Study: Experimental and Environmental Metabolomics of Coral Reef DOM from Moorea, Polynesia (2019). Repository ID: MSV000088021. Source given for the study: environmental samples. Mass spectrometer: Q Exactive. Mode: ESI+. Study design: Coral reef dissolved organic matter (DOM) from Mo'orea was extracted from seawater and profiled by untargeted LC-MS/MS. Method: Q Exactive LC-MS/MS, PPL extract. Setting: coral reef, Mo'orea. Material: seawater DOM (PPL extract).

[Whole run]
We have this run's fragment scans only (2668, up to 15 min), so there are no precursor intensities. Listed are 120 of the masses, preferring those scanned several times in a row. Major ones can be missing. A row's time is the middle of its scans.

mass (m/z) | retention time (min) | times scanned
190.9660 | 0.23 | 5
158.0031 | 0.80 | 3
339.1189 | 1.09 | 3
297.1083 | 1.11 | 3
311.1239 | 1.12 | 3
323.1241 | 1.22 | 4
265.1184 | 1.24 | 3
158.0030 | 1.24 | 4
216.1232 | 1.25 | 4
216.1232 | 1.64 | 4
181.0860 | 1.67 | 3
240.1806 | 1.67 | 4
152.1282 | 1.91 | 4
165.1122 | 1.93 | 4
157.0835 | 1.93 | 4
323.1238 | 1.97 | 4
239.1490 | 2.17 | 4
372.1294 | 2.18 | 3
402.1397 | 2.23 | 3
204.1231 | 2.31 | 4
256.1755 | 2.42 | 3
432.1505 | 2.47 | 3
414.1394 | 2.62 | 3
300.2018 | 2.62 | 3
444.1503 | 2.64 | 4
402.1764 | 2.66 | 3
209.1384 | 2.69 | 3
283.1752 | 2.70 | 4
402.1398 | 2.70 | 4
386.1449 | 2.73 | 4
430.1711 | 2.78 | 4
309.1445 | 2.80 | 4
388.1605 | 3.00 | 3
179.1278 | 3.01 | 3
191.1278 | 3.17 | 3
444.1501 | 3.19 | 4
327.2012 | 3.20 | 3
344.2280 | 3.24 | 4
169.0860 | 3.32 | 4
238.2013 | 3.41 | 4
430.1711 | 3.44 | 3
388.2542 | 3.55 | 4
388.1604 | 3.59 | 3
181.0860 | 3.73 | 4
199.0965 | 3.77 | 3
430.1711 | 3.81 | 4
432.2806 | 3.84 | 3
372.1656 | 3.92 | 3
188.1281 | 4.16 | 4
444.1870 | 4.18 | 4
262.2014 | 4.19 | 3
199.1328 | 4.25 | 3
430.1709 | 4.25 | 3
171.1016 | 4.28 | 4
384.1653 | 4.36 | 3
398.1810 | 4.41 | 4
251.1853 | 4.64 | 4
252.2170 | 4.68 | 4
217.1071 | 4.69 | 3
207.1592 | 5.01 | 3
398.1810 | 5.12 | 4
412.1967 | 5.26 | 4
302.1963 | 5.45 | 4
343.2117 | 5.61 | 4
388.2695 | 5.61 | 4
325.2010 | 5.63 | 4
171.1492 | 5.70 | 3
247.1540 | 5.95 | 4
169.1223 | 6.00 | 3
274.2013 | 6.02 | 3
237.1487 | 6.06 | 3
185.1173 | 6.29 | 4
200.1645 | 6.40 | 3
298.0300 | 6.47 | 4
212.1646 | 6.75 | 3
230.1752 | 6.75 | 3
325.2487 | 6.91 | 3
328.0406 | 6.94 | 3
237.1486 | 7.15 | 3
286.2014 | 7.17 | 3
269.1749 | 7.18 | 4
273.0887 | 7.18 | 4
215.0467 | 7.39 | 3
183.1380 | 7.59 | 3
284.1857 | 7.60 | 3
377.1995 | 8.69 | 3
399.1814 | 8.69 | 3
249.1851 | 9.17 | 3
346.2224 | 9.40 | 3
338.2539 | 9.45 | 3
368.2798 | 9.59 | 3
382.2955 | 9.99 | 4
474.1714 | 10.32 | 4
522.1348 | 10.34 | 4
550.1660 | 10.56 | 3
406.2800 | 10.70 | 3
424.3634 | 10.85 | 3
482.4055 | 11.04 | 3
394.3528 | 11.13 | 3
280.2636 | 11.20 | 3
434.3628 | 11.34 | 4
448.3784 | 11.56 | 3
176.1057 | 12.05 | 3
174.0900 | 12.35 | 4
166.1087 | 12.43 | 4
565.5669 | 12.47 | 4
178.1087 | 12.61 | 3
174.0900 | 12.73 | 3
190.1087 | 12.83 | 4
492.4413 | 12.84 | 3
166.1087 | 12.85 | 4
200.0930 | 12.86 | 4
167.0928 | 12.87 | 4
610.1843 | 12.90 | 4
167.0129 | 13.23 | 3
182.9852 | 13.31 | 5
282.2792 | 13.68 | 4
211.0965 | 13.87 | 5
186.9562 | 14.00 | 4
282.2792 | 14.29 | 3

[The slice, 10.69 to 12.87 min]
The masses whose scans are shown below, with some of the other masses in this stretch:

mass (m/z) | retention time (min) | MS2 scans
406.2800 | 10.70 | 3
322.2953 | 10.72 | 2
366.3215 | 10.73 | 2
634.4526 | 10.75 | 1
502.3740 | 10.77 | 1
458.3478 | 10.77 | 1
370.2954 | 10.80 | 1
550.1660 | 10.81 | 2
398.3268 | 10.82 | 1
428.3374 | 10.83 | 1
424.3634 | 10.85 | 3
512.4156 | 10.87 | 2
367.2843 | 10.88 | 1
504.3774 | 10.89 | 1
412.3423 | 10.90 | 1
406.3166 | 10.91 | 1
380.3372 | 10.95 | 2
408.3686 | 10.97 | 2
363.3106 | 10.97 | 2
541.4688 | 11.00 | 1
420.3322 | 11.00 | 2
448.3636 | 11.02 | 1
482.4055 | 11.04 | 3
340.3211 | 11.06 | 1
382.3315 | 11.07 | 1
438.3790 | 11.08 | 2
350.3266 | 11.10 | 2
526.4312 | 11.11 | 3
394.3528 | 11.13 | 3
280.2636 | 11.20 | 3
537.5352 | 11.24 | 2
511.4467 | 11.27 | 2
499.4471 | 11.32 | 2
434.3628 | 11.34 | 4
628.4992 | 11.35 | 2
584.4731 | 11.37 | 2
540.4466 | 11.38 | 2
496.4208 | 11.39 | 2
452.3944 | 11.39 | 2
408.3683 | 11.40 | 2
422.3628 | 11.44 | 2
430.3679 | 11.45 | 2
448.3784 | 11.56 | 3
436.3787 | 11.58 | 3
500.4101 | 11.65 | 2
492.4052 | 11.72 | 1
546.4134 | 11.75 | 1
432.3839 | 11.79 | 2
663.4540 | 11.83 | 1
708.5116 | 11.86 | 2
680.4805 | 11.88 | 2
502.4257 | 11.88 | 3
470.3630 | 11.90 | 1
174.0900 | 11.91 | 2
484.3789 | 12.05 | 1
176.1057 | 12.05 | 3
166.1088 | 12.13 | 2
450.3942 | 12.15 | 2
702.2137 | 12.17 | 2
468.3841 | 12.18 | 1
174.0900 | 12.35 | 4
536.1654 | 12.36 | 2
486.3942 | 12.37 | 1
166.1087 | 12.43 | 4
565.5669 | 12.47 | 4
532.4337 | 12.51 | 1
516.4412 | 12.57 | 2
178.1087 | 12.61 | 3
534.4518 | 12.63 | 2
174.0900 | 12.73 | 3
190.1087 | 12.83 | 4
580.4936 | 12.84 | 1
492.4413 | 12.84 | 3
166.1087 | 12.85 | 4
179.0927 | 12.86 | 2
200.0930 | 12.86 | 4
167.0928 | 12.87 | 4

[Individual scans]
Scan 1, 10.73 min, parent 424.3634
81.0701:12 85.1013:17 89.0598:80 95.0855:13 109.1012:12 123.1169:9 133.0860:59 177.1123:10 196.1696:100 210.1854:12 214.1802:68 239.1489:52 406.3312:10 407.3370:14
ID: Ion formula C22H50NO6+; adduct and structure open. (p = 1.00).
Peak formulas, by exact mass:
407.3370 = C22H47O6+ loss of NH3
239.1489 = C10H23O6+
214.1802 = C12H24NO2+
210.1854 = C13H24NO+
196.1696 = C12H22NO+
123.1169 = C9H15+
109.1012 = C8H13+
95.0855 = C7H11+
85.1013 = C6H13+
81.0701 = C6H9+

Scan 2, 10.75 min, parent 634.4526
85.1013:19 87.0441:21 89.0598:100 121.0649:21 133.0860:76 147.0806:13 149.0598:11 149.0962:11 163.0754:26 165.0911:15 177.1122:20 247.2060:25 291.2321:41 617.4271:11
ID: Level 3: C33H60O10 | [M+NH4]+ | Nonoxynol-9 or isomer | C(O)COCCOCCOCCOCCOCCOCCOCCOCCOc1ccc(CCCCCCCCC)cc1.
Peak formulas, by exact mass:
617.4271 = C33H61O10+ loss of NH3
291.2321 = C19H31O2+
247.2060 = C17H27O+
177.1122 = C8H17O4+
165.0911 = C10H13O2+
149.0962 = C10H13O+
147.0806 = C10H11O+
133.0860 = C6H13O3+
121.0649 = C8H9O+
89.0598 = C4H9O2+
87.0441 = C4H7O2+
85.1013 = C6H13+

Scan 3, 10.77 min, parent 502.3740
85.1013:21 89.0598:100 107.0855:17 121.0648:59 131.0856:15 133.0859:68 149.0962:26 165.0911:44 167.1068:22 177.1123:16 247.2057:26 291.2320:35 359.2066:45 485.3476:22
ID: Ion formula C27H52NO7+; adduct and structure open. (p = 1.00).
Peak formulas, by exact mass:
485.3476 = C27H49O7+ loss of NH3
359.2066 = C18H31O7+
247.2057 = C17H27O+
167.1068 = C10H15O2+
165.0911 = C10H13O2+
149.0962 = C10H13O+
131.0856 = C10H11+
121.0648 = C8H9O+
107.0855 = C8H11+
85.1013 = C6H13+

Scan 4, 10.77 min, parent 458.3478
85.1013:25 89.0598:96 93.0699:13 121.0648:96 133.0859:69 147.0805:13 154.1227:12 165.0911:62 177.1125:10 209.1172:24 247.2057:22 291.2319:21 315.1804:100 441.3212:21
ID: Ion formula C25H48NO6+; adduct and structure open. (p = 1.00). Likely class: Benzene and substituted derivatives.
Peak formulas, by exact mass:
441.3212 = C25H45O6+ loss of NH3
315.1804 = C16H27O6+
247.2057 = C17H27O+
209.1172 = C12H17O3+
165.0911 = C10H13O2+
154.1227 = C9H16NO+
147.0805 = C10H11O+
121.0648 = C8H9O+
93.0699 = C7H9+
85.1013 = C6H13+

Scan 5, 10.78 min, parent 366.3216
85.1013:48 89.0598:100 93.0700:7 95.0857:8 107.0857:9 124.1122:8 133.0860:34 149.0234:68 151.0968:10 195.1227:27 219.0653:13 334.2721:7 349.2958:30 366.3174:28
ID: Ion C19H44NO5+, likely [M+NH4]+ of C19H40O5; structure open. (p = 0.96). Likely class: Organooxygen compounds.
Peak formulas, by exact mass:
366.3174 = C19H44NO5+ precursor
349.2958 = C19H41O5+ loss of NH3
195.1227 = C8H19O5+
151.0968 = C6H15O4+
107.0857 = C8H11+
95.0857 = C7H11+
93.0700 = C7H9+
85.1013 = C6H13+

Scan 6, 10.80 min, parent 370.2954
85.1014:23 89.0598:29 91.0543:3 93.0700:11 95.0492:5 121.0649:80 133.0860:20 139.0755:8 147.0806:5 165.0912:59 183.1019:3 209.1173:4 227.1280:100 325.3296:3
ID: Ion C21H40NO4+, likely [M+NH4]+ of C21H36O4; structure open. (p = 0.99).
Peak formulas, by exact mass:
227.1280 = C12H19O4+
165.0912 = C10H13O2+
147.0806 = C10H11O+
139.0755 = C8H11O2+
121.0649 = C8H9O+
95.0492 = C6H7O+
93.0700 = C7H9+
85.1014 = C6H13+
Possible structures for C21H36O4 [M+NH4]+ (probability):
CCCCCCC(C)(C)c1ccc(OCCOCCOCCO)cc1: 0.29
none of these: 0.71

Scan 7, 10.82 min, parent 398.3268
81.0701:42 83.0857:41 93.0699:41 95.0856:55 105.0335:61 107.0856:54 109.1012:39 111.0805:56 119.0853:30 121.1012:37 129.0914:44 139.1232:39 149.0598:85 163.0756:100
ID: Tentative composition C23H44NO4+. (p = 0.80).
Peak formulas, by exact mass:
163.0756 = C10H11O2+
149.0598 = C9H9O2+
129.0914 = C7H13O2+
119.0853 = C9H11+
111.0805 = C7H11O+
109.1012 = C8H13+
107.0856 = C8H11+
105.0335 = C7H5O+
95.0856 = C7H11+
93.0699 = C7H9+
83.0857 = C6H11+
81.0701 = C6H9+

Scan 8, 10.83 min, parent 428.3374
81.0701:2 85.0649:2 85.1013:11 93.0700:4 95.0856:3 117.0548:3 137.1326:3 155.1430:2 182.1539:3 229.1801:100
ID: Tentative composition C24H46NO5+. (p = 0.88).
Peak formulas, by exact mass:
229.1801 = C13H25O3+
85.1013 = C6H13+

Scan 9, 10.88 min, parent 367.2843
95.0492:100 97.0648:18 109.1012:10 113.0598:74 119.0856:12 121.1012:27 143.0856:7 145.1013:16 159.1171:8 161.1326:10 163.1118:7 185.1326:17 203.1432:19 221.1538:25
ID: Ion formula C22H39O4+; adduct and structure open. (p = 0.95).
Peak formulas, by exact mass:
221.1538 = C14H21O2+
185.1326 = C14H17+
163.1118 = C11H15O+
161.1326 = C12H17+
159.1171 = C12H15+
145.1013 = C11H13+
143.0856 = C11H11+
119.0856 = C9H11+
113.0598 = C6H9O2+
109.1012 = C8H13+
97.0648 = C6H9O+
95.0492 = C6H7O+

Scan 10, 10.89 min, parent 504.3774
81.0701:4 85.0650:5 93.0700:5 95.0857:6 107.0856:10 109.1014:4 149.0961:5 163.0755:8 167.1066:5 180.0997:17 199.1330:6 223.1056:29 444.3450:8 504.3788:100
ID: Fragments with one fitting formula: 149.0961 C10H13O+, 109.1014 C8H13+, 107.0856 C8H11+, 95.0857 C7H11+, 93.0700 C7H9+, 85.0650 C5H9O+, 81.0701 C6H9+. No formula scored well. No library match.

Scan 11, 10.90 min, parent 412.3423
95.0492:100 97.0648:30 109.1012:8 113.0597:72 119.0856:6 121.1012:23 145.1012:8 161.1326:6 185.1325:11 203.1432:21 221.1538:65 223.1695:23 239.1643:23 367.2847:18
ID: Ion formula C24H46NO4+; adduct and structure open. (p = 0.92).
Peak formulas, by exact mass:
367.2847 = C22H39O4+ loss of C2H7N
239.1643 = C14H23O3+
223.1695 = C14H23O2+
221.1538 = C14H21O2+
203.1432 = C14H19O+
185.1325 = C14H17+
161.1326 = C12H17+
145.1012 = C11H13+
119.0856 = C9H11+
113.0597 = C6H9O2+
109.1012 = C8H13+
97.0648 = C6H9O+
95.0492 = C6H7O+

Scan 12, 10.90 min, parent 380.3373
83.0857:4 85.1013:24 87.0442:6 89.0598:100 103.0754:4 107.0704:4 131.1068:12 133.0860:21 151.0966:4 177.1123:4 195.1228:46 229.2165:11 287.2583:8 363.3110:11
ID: [M+NH4]+ of C20H42O5: 3,6,9,12-Tetraoxatetracosan-1-ol, CCCCCCCCCCCCOCCOCCOCCOCCO, or an isomer much like it. (p = 0.91).
Peak formulas, by exact mass:
363.3110 = C20H43O5+ loss of NH3
287.2583 = C17H35O3+
195.1228 = C8H19O5+
151.0966 = C6H15O4+
131.1068 = C7H15O2+
107.0704 = C4H11O3+
87.0442 = C4H7O2+
85.1013 = C6H13+
83.0857 = C6H11+
Possible structures for C20H42O5 [M+NH4]+ (probability):
3,6,9,12-Tetraoxatetracosan-1-ol, CCCCCCCCCCCCOCCOCCOCCOCCO: 0.32
CCCCCCCCCCOCCOCCOCC(C)OCC(C)O (in silico): 0.07
none of these: 0.61

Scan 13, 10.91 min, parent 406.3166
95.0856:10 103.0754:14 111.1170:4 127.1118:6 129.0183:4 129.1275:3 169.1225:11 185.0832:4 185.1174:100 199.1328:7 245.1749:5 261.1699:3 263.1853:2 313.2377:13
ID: Ion C21H44NO6+, likely [M+NH4]+ of C21H40O6; structure open. (p = 0.96).
Peak formulas, by exact mass:
313.2377 = C18H33O4+
245.1749 = C13H25O4+
199.1328 = C11H19O3+
185.1174 = C10H17O3+
169.1225 = C10H17O2+
129.0183 = C5H5O4+
127.1118 = C8H15O+
103.0754 = C5H11O2+
95.0856 = C7H11+

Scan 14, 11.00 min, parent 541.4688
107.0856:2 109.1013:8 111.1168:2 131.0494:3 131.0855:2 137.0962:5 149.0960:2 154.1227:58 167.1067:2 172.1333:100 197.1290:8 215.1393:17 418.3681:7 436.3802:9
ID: Fragments with one fitting formula: 172.1333 C9H18NO2+, 154.1227 C9H16NO+, 137.0962 C9H13O+, 109.1013 C8H13+. Formula candidates: C30H61N4O4+ 0.45. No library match.

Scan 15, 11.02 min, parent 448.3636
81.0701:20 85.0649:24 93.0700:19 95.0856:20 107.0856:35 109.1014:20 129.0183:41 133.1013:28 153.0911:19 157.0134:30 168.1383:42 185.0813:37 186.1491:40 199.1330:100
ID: Ion formula C24H50NO6+; adduct and structure open. Another ion of the same compound would help confirm this. (p = 0.93).
Peak formulas, by exact mass:
199.1330 = C11H19O3+
186.1491 = C10H20NO2+
185.0813 = C9H13O4+
168.1383 = C10H18NO+
153.0911 = C9H13O2+
133.1013 = C10H13+
129.0183 = C5H5O4+
109.1014 = C8H13+
107.0856 = C8H11+
95.0856 = C7H11+
93.0700 = C7H9+
85.0649 = C5H9O+
81.0701 = C6H9+

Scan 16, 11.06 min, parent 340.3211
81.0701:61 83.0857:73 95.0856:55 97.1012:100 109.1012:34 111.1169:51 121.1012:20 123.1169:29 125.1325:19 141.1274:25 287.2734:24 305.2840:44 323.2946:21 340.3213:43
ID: Ion formula C21H42NO2+; adduct and structure open. (p = 0.99).
Peak formulas, by exact mass:
340.3213 = C21H42NO2+ precursor
323.2946 = C21H39O2+ loss of NH3
305.2840 = C21H37O+ loss of H2O + NH3
287.2734 = C21H35+ loss of 2 H2O + NH3
141.1274 = C9H17O+
125.1325 = C9H17+
123.1169 = C9H15+
111.1169 = C8H15+
109.1012 = C8H13+
97.1012 = C7H13+
95.0856 = C7H11+
83.0857 = C6H11+
81.0701 = C6H9+

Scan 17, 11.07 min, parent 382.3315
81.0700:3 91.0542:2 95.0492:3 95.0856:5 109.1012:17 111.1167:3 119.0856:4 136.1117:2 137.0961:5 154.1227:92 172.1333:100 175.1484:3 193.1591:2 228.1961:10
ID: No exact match. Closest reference: GABA-C14:0, CCCCCCCCCCCCCC(=O)NCCCC(=O)O ([M+H]+ 314.2690), shifted by +68.0626 (+C5H8). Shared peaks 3, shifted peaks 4. Likely C23H43NO3, observed as [M+H]+. Treat the relationship as a lead only.
Peak formulas, by exact mass:
172.1333 = C9H18NO2+
154.1227 = C9H16NO+
137.0961 = C9H13O+
109.1012 = C8H13+
95.0856 = C7H11+
81.0700 = C6H9+

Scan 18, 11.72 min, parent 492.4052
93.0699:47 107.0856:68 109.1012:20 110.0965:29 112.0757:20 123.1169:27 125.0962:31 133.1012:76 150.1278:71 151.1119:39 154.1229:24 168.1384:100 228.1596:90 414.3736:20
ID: Ion formula C30H54NO4+; adduct and structure open. (p = 0.91).
Peak formulas, by exact mass:
414.3736 = C28H48NO+ loss of C2H6O3
228.1596 = C12H22NO3+
168.1384 = C10H18NO+
154.1229 = C9H16NO+
151.1119 = C10H15O+
150.1278 = C10H16N+
133.1012 = C10H13+
125.0962 = C8H13O+
123.1169 = C9H15+
112.0757 = C6H10NO+
110.0965 = C7H12N+
109.1012 = C8H13+
107.0856 = C8H11+
93.0699 = C7H9+

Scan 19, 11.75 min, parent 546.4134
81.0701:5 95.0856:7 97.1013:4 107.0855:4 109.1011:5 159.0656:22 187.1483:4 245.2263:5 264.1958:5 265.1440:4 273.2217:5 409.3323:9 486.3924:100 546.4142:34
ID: Ion C31H57NNaO5+, likely [M+Na]+ of C31H57NO5; structure open. Another ion of the same compound would help confirm this. (p = 0.78).
Peak formulas, by exact mass:
546.4142 = C31H57NNaO5+ precursor
486.3924 = C29H53NNaO3+ loss of C2H4O2
409.3323 = C25H45O4+
273.2217 = C19H29O+
265.1440 = C15H21O4+
264.1958 = C16H26NO2+
245.2263 = C18H29+
187.1483 = C14H19+
159.0656 = C7H11O4+
109.1011 = C8H13+
107.0855 = C8H11+
95.0856 = C7H11+
81.0701 = C6H9+

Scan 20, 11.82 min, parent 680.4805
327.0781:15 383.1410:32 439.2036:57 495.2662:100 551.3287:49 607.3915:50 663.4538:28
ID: Likely Tris(2,4-di-tert-butylphenyl)phosphate, CC(C)(C)c1ccc(OP(=O)(Oc2ccc(C(C)(C)C)cc2C(C)(C)C)Oc2ccc(C(C)(C)C)cc2C(C)(C)C)c(C(C)(C)C)c1 (C42H63O4P, [M+NH4]+). (p = 0.84).
Peak formulas, by exact mass:
663.4538 = C42H64O4P+ loss of NH3
607.3915 = C38H56O4P+ loss of C4H11N
551.3287 = C34H48O4P+
495.2662 = C30H40O4P+
439.2036 = C26H32O4P+
383.1410 = C22H24O4P+
327.0781 = C18H16O4P+
Possible structures for C42H63O4P [M+NH4]+ (probability):
Tris(2,4-di-tert-butylphenyl)phosphate, CC(C)(C)c1ccc(OP(=O)(Oc2ccc(C(C)(C)C)cc2C(C)(C)C)Oc2ccc(C(C)(C)C)cc2C(C)(C)C)c(C(C)(C)C)c1: 0.84
none of these: 0.16

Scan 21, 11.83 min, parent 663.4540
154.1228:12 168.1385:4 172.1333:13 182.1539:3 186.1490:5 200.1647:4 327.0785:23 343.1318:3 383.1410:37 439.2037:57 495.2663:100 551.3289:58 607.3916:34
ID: Appears at about the same time as scan 20, and together they fit one molecule, C42H63O4P, as [M+NH4]+ there and [M+H]+ here. That would make the ion C42H64O4P+.
Peak formulas, by exact mass:
607.3916 = C38H56O4P+ loss of C4H8
551.3289 = C34H48O4P+
495.2663 = C30H40O4P+
439.2037 = C26H32O4P+
383.1410 = C22H24O4P+
327.0785 = C18H16O4P+

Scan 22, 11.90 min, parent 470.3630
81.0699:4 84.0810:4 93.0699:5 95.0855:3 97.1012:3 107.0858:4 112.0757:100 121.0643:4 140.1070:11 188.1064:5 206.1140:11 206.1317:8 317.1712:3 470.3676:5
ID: Tentative composition C30H48NO3+. (p = 0.75).
Peak formulas, by exact mass:
470.3676 = C30H48NO3+ precursor
188.1064 = C12H14NO+
140.1070 = C8H14NO+
112.0757 = C6H10NO+
107.0858 = C8H11+
93.0699 = C7H9+
84.0810 = C5H10N+
Possible structures for C30H47NO3 [M+H]+ (probability):
C#CCCCC(=O)NC1CCC2(C)C(CCC3C2CCC2(C)C(C(C)CCC(=O)O)CCC32)C1: 0.08
CCC1(N2CCC(C(=O)O)CC2)CCCC(c2ccc(OC3CCC(C(C)(C)C)CC3)cc2)C1: 0.04
none of these: 0.88

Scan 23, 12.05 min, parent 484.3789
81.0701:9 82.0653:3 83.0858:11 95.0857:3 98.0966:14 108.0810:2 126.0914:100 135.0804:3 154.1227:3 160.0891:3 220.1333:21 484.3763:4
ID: Tentative composition C31H50NO3+. (p = 0.62).
Peak formulas, by exact mass:
484.3763 = C31H50NO3+ precursor
220.1333 = C13H18NO2+
126.0914 = C7H12NO+
98.0966 = C6H12N+
83.0858 = C6H11+
81.0701 = C6H9+

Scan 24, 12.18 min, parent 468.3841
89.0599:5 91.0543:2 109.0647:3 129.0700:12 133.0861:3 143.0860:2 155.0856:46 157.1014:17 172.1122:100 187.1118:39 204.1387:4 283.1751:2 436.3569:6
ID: Ion formula C31H50NO2+; adduct and structure open. (p = 0.95).
Peak formulas, by exact mass:
436.3569 = C30H46NO+ loss of CH4O
187.1118 = C13H15O+
172.1122 = C12H14N+
157.1014 = C12H13+
155.0856 = C12H11+
129.0700 = C10H9+

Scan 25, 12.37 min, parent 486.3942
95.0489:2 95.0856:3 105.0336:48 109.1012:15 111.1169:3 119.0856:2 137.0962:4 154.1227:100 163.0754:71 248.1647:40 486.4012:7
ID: Tentative composition C31H52NO3+. (p = 0.80).
Peak formulas, by exact mass:
248.1647 = C15H22NO2+
163.0754 = C10H11O2+
154.1227 = C9H16NO+
109.1012 = C8H13+
105.0336 = C7H5O+

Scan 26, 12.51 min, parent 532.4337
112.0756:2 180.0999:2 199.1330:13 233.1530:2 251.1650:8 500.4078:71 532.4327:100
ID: Ion formula C31H59NNaO4+; adduct and structure open. Another ion of the same compound would help confirm this. (p = 0.91).
Peak formulas, by exact mass:
532.4327 = C31H59NNaO4+ precursor
500.4078 = C30H55NNaO3+ loss of CH4O
251.1650 = C15H23O3+
199.1330 = C11H19O3+

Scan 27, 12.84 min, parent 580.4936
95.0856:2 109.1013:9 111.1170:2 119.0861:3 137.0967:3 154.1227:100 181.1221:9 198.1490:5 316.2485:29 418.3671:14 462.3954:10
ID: Ion formula C35H66NO5+; adduct and structure open. (p = 0.98).
Peak formulas, by exact mass:
462.3954 = C29H52NO3+
418.3671 = C27H48NO2+
316.2485 = C17H34NO4+
198.1490 = C11H20NO2+
181.1221 = C11H17O2+
154.1227 = C9H16NO+
109.1013 = C8H13+

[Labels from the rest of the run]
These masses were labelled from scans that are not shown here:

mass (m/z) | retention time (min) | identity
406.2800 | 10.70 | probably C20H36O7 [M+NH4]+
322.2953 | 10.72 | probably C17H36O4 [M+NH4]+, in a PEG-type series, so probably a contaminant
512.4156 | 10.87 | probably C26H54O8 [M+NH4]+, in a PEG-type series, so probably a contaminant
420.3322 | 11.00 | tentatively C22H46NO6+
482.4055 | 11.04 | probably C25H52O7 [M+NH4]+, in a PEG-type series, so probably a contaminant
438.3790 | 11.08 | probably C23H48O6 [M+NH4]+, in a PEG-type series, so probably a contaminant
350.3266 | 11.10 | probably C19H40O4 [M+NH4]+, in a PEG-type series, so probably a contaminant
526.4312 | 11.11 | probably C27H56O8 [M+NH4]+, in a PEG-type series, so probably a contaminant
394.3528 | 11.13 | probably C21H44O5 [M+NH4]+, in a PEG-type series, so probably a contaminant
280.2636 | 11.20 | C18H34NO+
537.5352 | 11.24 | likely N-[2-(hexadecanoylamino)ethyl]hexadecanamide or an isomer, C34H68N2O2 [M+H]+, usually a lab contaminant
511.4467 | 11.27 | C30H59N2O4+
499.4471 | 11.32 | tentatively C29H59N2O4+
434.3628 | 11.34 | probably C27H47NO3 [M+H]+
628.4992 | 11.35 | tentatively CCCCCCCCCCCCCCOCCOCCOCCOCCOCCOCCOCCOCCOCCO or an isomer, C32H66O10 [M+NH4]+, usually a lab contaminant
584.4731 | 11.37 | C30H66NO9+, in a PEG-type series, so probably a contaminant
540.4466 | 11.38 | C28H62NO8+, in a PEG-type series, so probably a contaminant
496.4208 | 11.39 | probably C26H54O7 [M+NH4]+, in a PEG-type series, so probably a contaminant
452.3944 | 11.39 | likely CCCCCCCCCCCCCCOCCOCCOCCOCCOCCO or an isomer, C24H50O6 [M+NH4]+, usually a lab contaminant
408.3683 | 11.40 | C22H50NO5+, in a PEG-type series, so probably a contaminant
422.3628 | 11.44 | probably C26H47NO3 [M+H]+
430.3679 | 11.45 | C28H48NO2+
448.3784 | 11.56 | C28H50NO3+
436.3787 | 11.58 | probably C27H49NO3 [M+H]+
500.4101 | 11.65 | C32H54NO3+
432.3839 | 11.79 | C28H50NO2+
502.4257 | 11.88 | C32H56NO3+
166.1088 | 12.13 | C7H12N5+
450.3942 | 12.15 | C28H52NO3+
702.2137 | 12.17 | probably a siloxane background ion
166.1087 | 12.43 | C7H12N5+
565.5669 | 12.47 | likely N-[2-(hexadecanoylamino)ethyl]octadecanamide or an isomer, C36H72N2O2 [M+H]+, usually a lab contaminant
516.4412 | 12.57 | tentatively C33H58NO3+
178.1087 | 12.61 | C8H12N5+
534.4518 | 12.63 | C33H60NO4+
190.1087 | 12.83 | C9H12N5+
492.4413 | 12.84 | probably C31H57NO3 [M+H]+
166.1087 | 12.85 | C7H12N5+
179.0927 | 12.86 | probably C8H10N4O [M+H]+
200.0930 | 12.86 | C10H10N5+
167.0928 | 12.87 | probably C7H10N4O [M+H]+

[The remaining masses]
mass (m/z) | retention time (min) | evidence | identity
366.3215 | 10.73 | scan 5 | probably C19H40O5 [M+NH4]+, in a PEG-type series, so probably a contaminant
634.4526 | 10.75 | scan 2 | tentatively Nonoxynol-9 or an isomer, C33H60O10 [M+NH4]+, usually a lab contaminant
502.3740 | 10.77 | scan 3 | C27H52NO7+, in a PEG-type series, so probably a contaminant
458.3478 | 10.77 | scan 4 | C25H48NO6+, in a PEG-type series, so probably a contaminant
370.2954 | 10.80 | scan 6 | probably C21H36O4 [M+NH4]+, in a PEG-type series, so probably a contaminant
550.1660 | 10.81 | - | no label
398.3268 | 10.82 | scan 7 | tentatively C23H44NO4+
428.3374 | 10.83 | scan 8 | tentatively C24H46NO5+
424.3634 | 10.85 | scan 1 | C22H50NO6+, in a PEG-type series, so probably a contaminant
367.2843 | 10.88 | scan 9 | C22H39O4+
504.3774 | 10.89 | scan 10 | no label
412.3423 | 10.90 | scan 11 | C24H46NO4+
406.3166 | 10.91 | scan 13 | probably C21H40O6 [M+NH4]+
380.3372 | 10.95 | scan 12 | 3,6,9,12-Tetraoxatetracosan-1-ol or an isomer, C20H42O5 [M+NH4]+, usually a lab contaminant
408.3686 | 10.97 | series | likely a PEG-type polymer or detergent, in a series with steps of C2H4O
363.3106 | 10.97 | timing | probably [M+H]+ of the molecule that gives 380.3372 (3,6,9,12-Tetraoxatetracosan-1-ol or an isomer), usually a lab contaminant
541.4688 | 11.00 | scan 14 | no label
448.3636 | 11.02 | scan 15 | probably C24H50NO6+
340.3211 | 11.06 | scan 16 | C21H42NO2+
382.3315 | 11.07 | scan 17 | probably C23H43NO3 [M+H]+
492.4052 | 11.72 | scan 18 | C30H54NO4+
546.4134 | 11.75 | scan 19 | probably C31H57NO5 [M+Na]+
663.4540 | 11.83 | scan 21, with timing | probably [M+H]+ of the molecule that gives 680.4805 (likely Tris(2,4-di-tert-butylphenyl)phosphate), usually a lab contaminant
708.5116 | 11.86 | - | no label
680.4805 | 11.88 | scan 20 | likely Tris(2,4-di-tert-butylphenyl)phosphate, C42H63O4P [M+NH4]+, usually a lab contaminant
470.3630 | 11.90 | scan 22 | tentatively C30H48NO3+
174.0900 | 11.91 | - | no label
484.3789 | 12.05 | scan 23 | tentatively C31H50NO3+
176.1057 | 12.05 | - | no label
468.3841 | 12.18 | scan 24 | C31H50NO2+
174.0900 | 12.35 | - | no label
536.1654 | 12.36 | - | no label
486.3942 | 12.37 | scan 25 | tentatively C31H52NO3+
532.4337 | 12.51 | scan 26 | probably C31H59NNaO4+
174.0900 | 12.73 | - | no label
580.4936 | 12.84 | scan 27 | C35H66NO5+

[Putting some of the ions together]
- At 10.95 min, 2 masses probably come from one molecule, 3,6,9,12-Tetraoxatetracosan-1-ol or an isomer (C20H42O5), usually a lab contaminant: 380.3372 [M+NH4]+ and 363.3106 [M+H]+.
- At 11.88 min, 2 masses probably come from one molecule, likely Tris(2,4-di-tert-butylphenyl)phosphate (C42H63O4P), usually a lab contaminant: 680.4805 [M+NH4]+ and 663.4540 [M+H]+.